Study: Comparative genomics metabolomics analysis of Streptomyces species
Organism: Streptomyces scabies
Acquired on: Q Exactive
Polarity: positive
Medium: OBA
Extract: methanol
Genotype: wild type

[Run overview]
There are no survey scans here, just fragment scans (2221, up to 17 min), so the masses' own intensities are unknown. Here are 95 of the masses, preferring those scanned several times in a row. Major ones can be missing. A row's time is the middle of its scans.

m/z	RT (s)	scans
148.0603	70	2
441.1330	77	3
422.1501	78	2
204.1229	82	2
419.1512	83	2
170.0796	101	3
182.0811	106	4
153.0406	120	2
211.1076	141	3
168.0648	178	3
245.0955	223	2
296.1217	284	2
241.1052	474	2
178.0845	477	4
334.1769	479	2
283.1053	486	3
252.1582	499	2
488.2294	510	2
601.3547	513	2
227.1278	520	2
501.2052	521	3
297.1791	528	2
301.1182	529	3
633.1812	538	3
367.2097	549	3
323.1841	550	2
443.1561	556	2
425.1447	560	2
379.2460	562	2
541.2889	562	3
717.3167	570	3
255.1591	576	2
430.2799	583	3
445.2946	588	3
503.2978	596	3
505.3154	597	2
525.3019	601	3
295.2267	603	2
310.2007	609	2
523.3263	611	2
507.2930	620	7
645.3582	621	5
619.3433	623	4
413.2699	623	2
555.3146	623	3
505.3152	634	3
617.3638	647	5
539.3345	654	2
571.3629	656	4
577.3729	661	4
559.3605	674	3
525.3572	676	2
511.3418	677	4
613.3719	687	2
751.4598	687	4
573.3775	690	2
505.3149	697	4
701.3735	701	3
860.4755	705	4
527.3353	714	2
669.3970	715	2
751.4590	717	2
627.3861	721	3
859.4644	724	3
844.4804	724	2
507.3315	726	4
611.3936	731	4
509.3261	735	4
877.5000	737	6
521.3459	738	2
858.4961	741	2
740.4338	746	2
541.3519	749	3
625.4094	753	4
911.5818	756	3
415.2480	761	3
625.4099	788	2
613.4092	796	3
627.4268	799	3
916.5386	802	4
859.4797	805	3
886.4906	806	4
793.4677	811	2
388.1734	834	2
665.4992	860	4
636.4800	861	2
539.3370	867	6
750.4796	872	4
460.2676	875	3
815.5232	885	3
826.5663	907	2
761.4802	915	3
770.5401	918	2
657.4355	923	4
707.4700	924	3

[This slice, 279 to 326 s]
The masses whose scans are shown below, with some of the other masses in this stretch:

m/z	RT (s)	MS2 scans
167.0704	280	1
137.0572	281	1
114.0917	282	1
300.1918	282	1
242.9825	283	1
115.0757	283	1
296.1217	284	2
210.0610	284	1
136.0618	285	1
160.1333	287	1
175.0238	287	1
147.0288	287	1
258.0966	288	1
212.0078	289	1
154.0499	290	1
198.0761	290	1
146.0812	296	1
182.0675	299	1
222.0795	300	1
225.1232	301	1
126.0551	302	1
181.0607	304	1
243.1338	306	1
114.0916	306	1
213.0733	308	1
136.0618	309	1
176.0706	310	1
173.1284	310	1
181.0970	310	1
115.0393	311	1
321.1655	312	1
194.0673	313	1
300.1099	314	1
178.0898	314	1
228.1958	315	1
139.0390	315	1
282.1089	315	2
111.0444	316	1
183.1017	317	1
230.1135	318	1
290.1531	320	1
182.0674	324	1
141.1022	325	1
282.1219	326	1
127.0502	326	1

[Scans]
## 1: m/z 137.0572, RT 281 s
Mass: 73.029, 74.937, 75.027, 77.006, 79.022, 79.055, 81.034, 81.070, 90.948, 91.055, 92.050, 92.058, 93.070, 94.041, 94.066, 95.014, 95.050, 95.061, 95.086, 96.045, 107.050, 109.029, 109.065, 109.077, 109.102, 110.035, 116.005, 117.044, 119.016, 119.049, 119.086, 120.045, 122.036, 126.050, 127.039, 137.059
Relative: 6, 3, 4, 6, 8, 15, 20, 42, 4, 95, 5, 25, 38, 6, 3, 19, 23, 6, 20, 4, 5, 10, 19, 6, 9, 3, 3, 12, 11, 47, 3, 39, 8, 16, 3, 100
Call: The ion is C6H10NaO2+. This ion alone may not settle the call.

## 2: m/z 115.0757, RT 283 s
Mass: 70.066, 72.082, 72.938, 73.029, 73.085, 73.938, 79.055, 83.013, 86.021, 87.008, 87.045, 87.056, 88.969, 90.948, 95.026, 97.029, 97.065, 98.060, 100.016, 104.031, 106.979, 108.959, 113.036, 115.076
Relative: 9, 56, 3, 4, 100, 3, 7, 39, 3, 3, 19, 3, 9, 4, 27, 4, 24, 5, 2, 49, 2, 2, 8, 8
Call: The ion is C6H11O2+. This scan alone may not settle the call. Much of the strong signal is not assigned to this ion.

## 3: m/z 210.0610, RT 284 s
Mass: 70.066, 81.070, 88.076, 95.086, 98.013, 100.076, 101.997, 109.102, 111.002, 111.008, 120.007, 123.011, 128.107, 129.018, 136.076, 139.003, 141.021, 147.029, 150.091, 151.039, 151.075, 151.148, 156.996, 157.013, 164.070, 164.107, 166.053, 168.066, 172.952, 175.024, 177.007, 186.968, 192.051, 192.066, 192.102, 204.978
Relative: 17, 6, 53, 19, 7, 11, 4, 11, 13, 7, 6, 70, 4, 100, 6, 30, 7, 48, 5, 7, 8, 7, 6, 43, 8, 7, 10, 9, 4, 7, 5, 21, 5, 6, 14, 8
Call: The ion is C6H12NO7+.
Peak assignments:
  192.051 C6H10NO6+ (loss of H2O)
  175.024 C6H7O6+ (loss of H2O + NH3)
  157.013 C6H5O5+ (loss of 2 H2O + NH3)
  147.029 C5H7O5+ (loss of CH5NO2)
  129.018 C5H5O4+
  111.008 C5H3O3+

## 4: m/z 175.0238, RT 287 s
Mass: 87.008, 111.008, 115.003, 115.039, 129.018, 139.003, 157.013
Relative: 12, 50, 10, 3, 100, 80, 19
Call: The ion is C6H7O6+.
Structure candidates, most likely first:
  Citric acid, O=C(O)CC(O)(CC(=O)O)C(=O)O as [M+H-H2O]+, p=43%
  Aconitic acid, O=C(O)C=C(CC(=O)O)C(=O)O as [M+H]+, p=8%
  not listed, p=49%
Peak assignments:
  157.013 C6H5O5+ (loss of H2O)
  129.018 C5H5O4+ (loss of CH2O2)
  115.003 C4H3O4+ (loss of C2H4O2)
  111.008 C5H3O3+ (loss of CH2O2 + H2O)
  87.008 C3H3O3+ (loss of C3H4O3)

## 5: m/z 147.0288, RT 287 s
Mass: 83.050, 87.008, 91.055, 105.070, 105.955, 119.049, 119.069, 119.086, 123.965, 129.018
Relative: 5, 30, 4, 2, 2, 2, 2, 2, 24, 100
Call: C5H7O5+; most likely C5H6O5 as [M+H]+. No structure assigned.
Structure candidates for C5H6O5 [M+H]+, most likely first:
  Acetonedicarboxylic acid, O=C(O)CC(=O)CC(=O)O, p=19%
  Alpha-ketoglutaric acid, O=C(O)CCC(=O)C(=O)O, p=7%
  not listed, p=74%
Peak assignments:
  129.018 C5H5O4+ (loss of H2O)
  87.008 C3H3O3+ (loss of C2H4O2)

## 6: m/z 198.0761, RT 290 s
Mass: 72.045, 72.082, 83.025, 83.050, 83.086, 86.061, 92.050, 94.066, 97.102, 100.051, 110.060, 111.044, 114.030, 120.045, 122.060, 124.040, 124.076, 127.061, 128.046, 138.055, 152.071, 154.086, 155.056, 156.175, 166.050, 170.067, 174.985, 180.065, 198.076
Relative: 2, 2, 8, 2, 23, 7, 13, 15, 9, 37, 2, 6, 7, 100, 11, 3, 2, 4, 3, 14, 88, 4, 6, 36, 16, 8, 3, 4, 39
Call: The ion is C9H12NO4+.
Peak assignments:
  198.076 C9H12NO4+ (precursor)
  166.050 C8H8NO3+ (loss of CH4O)
  152.071 C8H10NO2+ (loss of CH2O2)
  138.055 C7H8NO2+ (loss of C2H4O2)
  122.060 C7H8NO+ (loss of C2H4O3)
  120.045 C7H6NO+ (loss of C2H6O3)
  111.044 C6H7O2+ (loss of C3H5NO2)
  94.066 C6H8N+ (loss of C3H4O4)
  92.050 C6H6N+ (loss of C3H6O4)
  86.061 C4H8NO+ (loss of C5H4O3)
  83.086 C6H11+ (loss of C3HNO4)

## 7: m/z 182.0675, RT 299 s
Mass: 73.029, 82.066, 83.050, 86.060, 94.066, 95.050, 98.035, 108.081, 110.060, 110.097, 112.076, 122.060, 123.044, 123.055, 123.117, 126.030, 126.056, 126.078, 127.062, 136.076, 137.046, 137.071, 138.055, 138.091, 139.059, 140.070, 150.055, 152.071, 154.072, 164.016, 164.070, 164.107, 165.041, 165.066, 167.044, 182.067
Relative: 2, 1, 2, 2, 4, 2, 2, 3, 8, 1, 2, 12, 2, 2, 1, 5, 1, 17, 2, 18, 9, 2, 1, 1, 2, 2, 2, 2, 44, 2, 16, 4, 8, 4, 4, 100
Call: C6H8N5O2+; most likely C6H7N5O2 as [M+H]+. No structure assigned.
Peak assignments:
  182.067 C6H8N5O2+ (precursor)
  165.041 C6H5N4O2+ (loss of NH3)
  154.072 C5H8N5O+ (loss of CO)
  137.046 C5H5N4O+ (loss of CH3NO)
  127.062 C4H7N4O+ (loss of C2HNO)
  126.030 C4H4N3O2+ (loss of C2H4N2)
  98.035 C3H4N3O+ (loss of C3H4N2O)

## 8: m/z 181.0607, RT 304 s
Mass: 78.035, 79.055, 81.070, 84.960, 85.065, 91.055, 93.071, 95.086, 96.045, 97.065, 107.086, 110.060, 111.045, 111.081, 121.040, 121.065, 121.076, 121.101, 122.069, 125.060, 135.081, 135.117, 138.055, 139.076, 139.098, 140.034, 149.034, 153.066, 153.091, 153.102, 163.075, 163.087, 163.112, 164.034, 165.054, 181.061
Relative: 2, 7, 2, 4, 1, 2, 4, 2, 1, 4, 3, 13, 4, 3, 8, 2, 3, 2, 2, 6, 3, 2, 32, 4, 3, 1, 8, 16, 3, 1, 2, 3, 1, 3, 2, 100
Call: The ion is C8H9N2O3+.
Peak assignments:
  181.061 C8H9N2O3+ (precursor)
  164.034 C8H6NO3+ (loss of NH3)
  153.066 C7H9N2O2+ (loss of CO)
  149.034 C7H5N2O2+ (loss of CH4O)
  140.034 C6H6NO3+ (loss of C2H3N)
  138.055 C7H8NO2+ (loss of HNCO)
  125.060 C7H9O2+ (loss of CN2O)
  121.040 C6H5N2O+ (loss of C2H4O2)
  111.045 C6H7O2+ (loss of C2H2N2O)
  110.060 C6H8NO+ (loss of C2HNO2)
  97.065 C6H9O+ (loss of C2N2O2)
  96.045 C5H6NO+ (loss of C3H3NO2)
  93.071 C7H9+ (loss of CN2O3)
  91.055 C7H7+ (loss of CH2N2O3)
  85.065 C5H9O+ (loss of C3N2O2)
  81.070 C6H9+ (loss of C2N2O3)
  79.055 C6H7+ (loss of C2H2N2O3)
  78.035 C5H4N+ (loss of C3H5NO3)

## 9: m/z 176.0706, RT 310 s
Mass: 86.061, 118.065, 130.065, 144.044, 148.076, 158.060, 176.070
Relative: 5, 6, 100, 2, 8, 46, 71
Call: C10H10NO2+; most likely C10H9NO2 as [M+H]+. No structure assigned.
Peak assignments:
  176.070 C10H10NO2+ (precursor)
  158.060 C10H8NO+ (loss of H2O)
  148.076 C9H10NO+ (loss of CO)
  130.065 C9H8N+ (loss of CH2O2)
  118.065 C8H8N+ (loss of C2H2O2)

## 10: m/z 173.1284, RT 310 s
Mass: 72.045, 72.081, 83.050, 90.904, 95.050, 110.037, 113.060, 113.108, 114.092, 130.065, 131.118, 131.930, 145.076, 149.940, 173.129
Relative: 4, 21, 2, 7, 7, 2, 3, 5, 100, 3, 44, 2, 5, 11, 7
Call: [M+H]+ of N-(4-acetamidobutyl)acetamide (C8H16N2O2); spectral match. CC(=O)NCCCCNC(C)=O Isomers are not excluded.
Peak assignments:
  173.129 C8H17N2O2+ (precursor)
  131.118 C6H15N2O+ (loss of C2H2O)
  114.092 C6H12NO+ (piece *CCCCNC(C)=O)
  113.108 C6H13N2+ (loss of C2H4O2)
  72.081 C4H10N+ (loss of C4H7NO2)
  72.045 C3H6NO+ (loss of C5H11NO)

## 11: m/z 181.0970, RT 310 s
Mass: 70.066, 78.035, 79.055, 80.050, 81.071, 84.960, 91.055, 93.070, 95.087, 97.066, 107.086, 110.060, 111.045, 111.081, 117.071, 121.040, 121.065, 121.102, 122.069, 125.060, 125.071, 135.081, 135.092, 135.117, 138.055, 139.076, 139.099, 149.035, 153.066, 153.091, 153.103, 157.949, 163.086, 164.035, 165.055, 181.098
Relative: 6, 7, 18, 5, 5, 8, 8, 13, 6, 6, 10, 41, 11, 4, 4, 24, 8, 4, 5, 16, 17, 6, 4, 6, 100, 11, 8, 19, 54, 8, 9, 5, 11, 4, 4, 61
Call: The ion is C9H13N2O2+.
Peak assignments:
  181.098 C9H13N2O2+ (precursor)
  163.086 C9H11N2O+ (loss of H2O)
  153.103 C8H13N2O+ (loss of CO)
  153.066 C7H9N2O2+ (loss of C2H4)
  139.076 C8H11O2+ (loss of CH2N2)
  138.055 C7H8NO2+ (loss of C2H5N)
  125.071 C6H9N2O+ (loss of C3H4O)
  125.060 C7H9O2+ (loss of C2H4N2)
  121.065 C8H9O+ (loss of CH4N2O)
  121.040 C6H5N2O+ (loss of C3H8O)
  111.081 C7H11O+ (loss of C2H2N2O)
  111.045 C6H7O2+ (loss of C3H6N2)
  110.060 C6H8NO+ (loss of C3H5NO)
  107.086 C8H11+ (loss of CH2N2O2)
  97.066 C6H9O+ (loss of C3H4N2O)
  95.087 C7H11+ (loss of C2H2N2O2)
  93.070 C7H9+ (loss of C2H4N2O2)
  91.055 C7H7+ (loss of C2H6N2O2)
  81.071 C6H9+ (loss of C3H4N2O2)
  80.050 C5H6N+ (loss of C4H7NO2)
  79.055 C6H7+ (loss of C3H6N2O2)
  78.035 C5H4N+ (loss of C4H9NO2)
  70.066 C4H8N+ (loss of C5H5NO2)

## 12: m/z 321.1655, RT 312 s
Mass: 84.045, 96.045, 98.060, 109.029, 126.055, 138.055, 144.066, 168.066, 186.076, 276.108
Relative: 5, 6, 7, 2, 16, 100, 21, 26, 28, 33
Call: The ion is C13H25N2O7+. Likely class: Organooxygen compounds.
Peak assignments:
  276.108 C11H18NO7+ (loss of C2H7N)
  186.076 C8H12NO4+ (loss of C5H13NO3)
  168.066 C8H10NO3+
  144.066 C6H10NO3+ (loss of C7H15NO4)
  138.055 C7H8NO2+
  126.055 C6H8NO2+ (loss of C7H17NO5)
  98.060 C5H8NO+
  96.045 C5H6NO+
  84.045 C4H6NO+

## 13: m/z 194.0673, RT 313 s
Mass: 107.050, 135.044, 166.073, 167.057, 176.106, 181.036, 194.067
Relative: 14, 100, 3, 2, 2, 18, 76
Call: The ion is C7H8N5O2+. This ion alone may not settle the call.

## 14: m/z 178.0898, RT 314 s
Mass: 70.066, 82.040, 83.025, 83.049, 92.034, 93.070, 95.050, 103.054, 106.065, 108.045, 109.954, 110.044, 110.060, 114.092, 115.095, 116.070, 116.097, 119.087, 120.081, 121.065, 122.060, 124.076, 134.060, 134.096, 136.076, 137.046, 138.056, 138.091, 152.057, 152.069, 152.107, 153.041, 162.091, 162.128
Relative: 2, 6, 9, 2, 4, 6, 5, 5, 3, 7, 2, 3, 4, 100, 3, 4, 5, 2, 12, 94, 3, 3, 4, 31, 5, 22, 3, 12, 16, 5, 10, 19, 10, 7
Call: Ion formula probably C7H16NO2S+. This spectrum alone may not be enough to confirm it. Much of the strong signal is not assigned to this ion.

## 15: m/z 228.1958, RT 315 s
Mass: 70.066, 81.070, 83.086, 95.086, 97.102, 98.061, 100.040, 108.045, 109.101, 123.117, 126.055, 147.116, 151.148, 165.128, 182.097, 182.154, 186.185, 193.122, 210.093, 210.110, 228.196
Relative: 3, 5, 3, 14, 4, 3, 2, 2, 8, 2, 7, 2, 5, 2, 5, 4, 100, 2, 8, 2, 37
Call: C13H26NO2+; most likely C13H25NO2 as [M+H]+. No structure assigned.
Structure candidates for C13H25NO2 [M+H]+, most likely first:
  N-(9-methyl-8-oxodecyl)acetamide, CC(=O)NCCCCCCCC(=O)C(C)C, p=14%
  N-(10-oxoundecyl)acetamide, CC(=O)CCCCCCCCCNC(C)=O, p=13%
  CCCC(O)CC1CCCC(CC(C)=O)N1, p=12%
  N-(8-oxoundecyl)acetamide, CCCC(=O)CCCCCCCNC(C)=O, p=4%
  not listed, p=57%
Peak assignments:
  228.196 C13H26NO2+ (precursor)
  186.185 C11H24NO+ (loss of C2H2O)
  151.148 C11H19+ (loss of C2H7NO2)
  109.101 C8H13+ (loss of C5H13NO2)
  97.102 C7H13+ (loss of C6H13NO2)
  95.086 C7H11+ (loss of C6H15NO2)
  81.070 C6H9+ (loss of C7H17NO2)

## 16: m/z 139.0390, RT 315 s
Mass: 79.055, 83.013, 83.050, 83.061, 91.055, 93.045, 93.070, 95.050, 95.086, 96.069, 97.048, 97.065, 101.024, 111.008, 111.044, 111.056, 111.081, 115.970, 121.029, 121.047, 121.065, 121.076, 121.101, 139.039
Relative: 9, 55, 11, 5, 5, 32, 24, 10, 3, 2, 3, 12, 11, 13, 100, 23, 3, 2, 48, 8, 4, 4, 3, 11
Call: The ion is C7H7O3+.
Peak assignments:
  139.039 C7H7O3+ (precursor)
  121.029 C7H5O2+ (loss of H2O)
  111.044 C6H7O2+ (loss of CO)
  111.008 C5H3O3+ (loss of C2H4)
  101.024 C4H5O3+ (loss of C3H2)
  83.050 C5H7O+ (loss of C2O2)
  83.013 C4H3O2+ (loss of C3H4O)

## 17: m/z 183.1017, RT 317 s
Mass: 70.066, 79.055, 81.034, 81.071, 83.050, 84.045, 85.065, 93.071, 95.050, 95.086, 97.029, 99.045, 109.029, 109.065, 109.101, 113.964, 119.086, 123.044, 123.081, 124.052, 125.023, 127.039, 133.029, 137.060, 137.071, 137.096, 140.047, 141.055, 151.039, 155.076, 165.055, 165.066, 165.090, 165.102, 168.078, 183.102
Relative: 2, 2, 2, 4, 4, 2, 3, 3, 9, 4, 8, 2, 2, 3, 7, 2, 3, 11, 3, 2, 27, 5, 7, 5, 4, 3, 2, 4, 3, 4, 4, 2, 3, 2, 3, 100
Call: C10H15O3+; most likely C10H14O3 as [M+H]+. No structure assigned.
Peak assignments:
  183.102 C10H15O3+ (precursor)
  141.055 C7H9O3+ (loss of C3H6)
  137.096 C9H13O+ (loss of CH2O2)
  137.060 C8H9O2+ (loss of C2H6O)
  127.039 C6H7O3+ (loss of C4H8)
  125.023 C6H5O3+ (loss of C4H10)
  123.081 C8H11O+ (loss of C2H4O2)
  123.044 C7H7O2+ (loss of C3H8O)
  119.086 C9H11+ (loss of CH2O2 + H2O)
  109.101 C8H13+ (loss of C2H2O3)
  109.065 C7H9O+ (loss of C3H6O2)
  109.029 C6H5O2+ (loss of C4H10O)
  99.045 C5H7O2+ (loss of C5H8O)
  97.029 C5H5O2+ (loss of C5H10O)
  95.086 C7H11+ (loss of C3H4O3)
  95.050 C6H7O+ (loss of C4H8O2)
  93.071 C7H9+ (loss of C3H6O3)
  85.065 C5H9O+ (loss of C5H6O2)
  83.050 C5H7O+ (loss of C5H8O2)
  81.071 C6H9+ (loss of C4H6O3)
  81.034 C5H5O+ (loss of C5H10O2)
  79.055 C6H7+ (loss of C4H8O3)

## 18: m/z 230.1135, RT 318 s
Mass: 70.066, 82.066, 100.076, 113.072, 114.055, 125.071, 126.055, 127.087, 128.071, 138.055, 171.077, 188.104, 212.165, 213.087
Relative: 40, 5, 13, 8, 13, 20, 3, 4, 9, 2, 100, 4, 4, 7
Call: The ion is C9H16N3O4+.
Peak assignments:
  213.087 C9H13N2O4+ (loss of NH3)
  171.077 C7H11N2O3+ (loss of C2H5NO)
  128.071 C6H10NO2+ (loss of C3H6N2O2)
  127.087 C6H11N2O+ (loss of C3H5NO3)
  125.071 C6H9N2O+ (loss of C3H7NO3)
  114.055 C5H8NO2+ (loss of C4H8N2O2)
  113.072 C5H9N2O+ (loss of C4H7NO3)
  100.076 C5H10NO+ (loss of C4H6N2O3)
  82.066 C5H8N+ (loss of C4H8N2O4)
  70.066 C4H8N+ (loss of C5H8N2O4)

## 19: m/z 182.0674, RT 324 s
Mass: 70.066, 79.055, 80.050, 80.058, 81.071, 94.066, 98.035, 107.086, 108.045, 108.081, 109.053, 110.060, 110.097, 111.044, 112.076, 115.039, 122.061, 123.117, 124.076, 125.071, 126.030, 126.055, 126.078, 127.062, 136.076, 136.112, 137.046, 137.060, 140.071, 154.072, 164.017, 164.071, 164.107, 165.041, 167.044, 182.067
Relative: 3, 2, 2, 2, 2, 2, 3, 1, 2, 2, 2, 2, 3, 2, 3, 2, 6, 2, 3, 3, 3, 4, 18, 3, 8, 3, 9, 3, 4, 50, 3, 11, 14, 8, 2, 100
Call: C6H8N5O2+; most likely C6H7N5O2 as [M+H]+. No structure assigned.
Peak assignments:
  182.067 C6H8N5O2+ (precursor)
  165.041 C6H5N4O2+ (loss of NH3)
  154.072 C5H8N5O+ (loss of CO)
  137.046 C5H5N4O+ (loss of CH3NO)
  127.062 C4H7N4O+ (loss of C2HNO)
  126.030 C4H4N3O2+ (loss of C2H4N2)
  98.035 C3H4N3O+ (loss of C3H4N2O)
  70.066 C4H8N+ (loss of C2N4O2)

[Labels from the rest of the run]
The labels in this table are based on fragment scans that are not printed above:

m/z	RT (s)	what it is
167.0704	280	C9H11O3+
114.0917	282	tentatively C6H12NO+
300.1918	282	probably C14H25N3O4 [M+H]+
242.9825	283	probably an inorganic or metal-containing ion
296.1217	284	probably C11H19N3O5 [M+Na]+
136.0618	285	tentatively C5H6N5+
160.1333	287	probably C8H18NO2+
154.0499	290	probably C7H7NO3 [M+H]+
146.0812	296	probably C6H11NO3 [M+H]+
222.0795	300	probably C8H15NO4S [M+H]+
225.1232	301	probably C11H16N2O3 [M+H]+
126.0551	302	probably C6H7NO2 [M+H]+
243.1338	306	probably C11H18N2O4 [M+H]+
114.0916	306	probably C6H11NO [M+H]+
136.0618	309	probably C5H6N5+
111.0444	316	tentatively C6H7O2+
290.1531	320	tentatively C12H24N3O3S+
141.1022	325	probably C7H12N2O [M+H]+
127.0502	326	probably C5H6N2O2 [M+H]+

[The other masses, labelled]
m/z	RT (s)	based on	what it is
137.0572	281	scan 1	probably C6H10NaO2+
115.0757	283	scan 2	probably C6H11O2+ (the spectrum may be mixed)
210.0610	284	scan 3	C6H12NO7+
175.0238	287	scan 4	C6H7O6+
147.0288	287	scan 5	probably C5H6O5 [M+H]+
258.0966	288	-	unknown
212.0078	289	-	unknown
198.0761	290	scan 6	C9H12NO4+
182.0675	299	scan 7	probably C6H7N5O2 [M+H]+
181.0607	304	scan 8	C8H9N2O3+
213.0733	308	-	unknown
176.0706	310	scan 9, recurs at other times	probably C10H9NO2 [M+H]+ (perhaps background, or a peak's tail)
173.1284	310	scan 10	putatively N-(4-acetamidobutyl)acetamide, C8H16N2O2 [M+H]+
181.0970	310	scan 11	C9H13N2O2+
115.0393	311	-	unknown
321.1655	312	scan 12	C13H25N2O7+
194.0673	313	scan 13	probably C7H8N5O2+
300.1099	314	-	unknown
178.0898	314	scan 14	tentatively C7H16NO2S+ (the spectrum may be mixed)
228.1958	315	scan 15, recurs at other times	probably C13H25NO2 [M+H]+ (perhaps background, or a peak's tail)
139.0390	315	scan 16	C7H7O3+
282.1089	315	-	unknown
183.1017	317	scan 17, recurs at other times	probably C10H14O3 [M+H]+ (perhaps background, or a peak's tail)
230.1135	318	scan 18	C9H16N3O4+
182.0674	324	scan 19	probably C6H7N5O2 [M+H]+
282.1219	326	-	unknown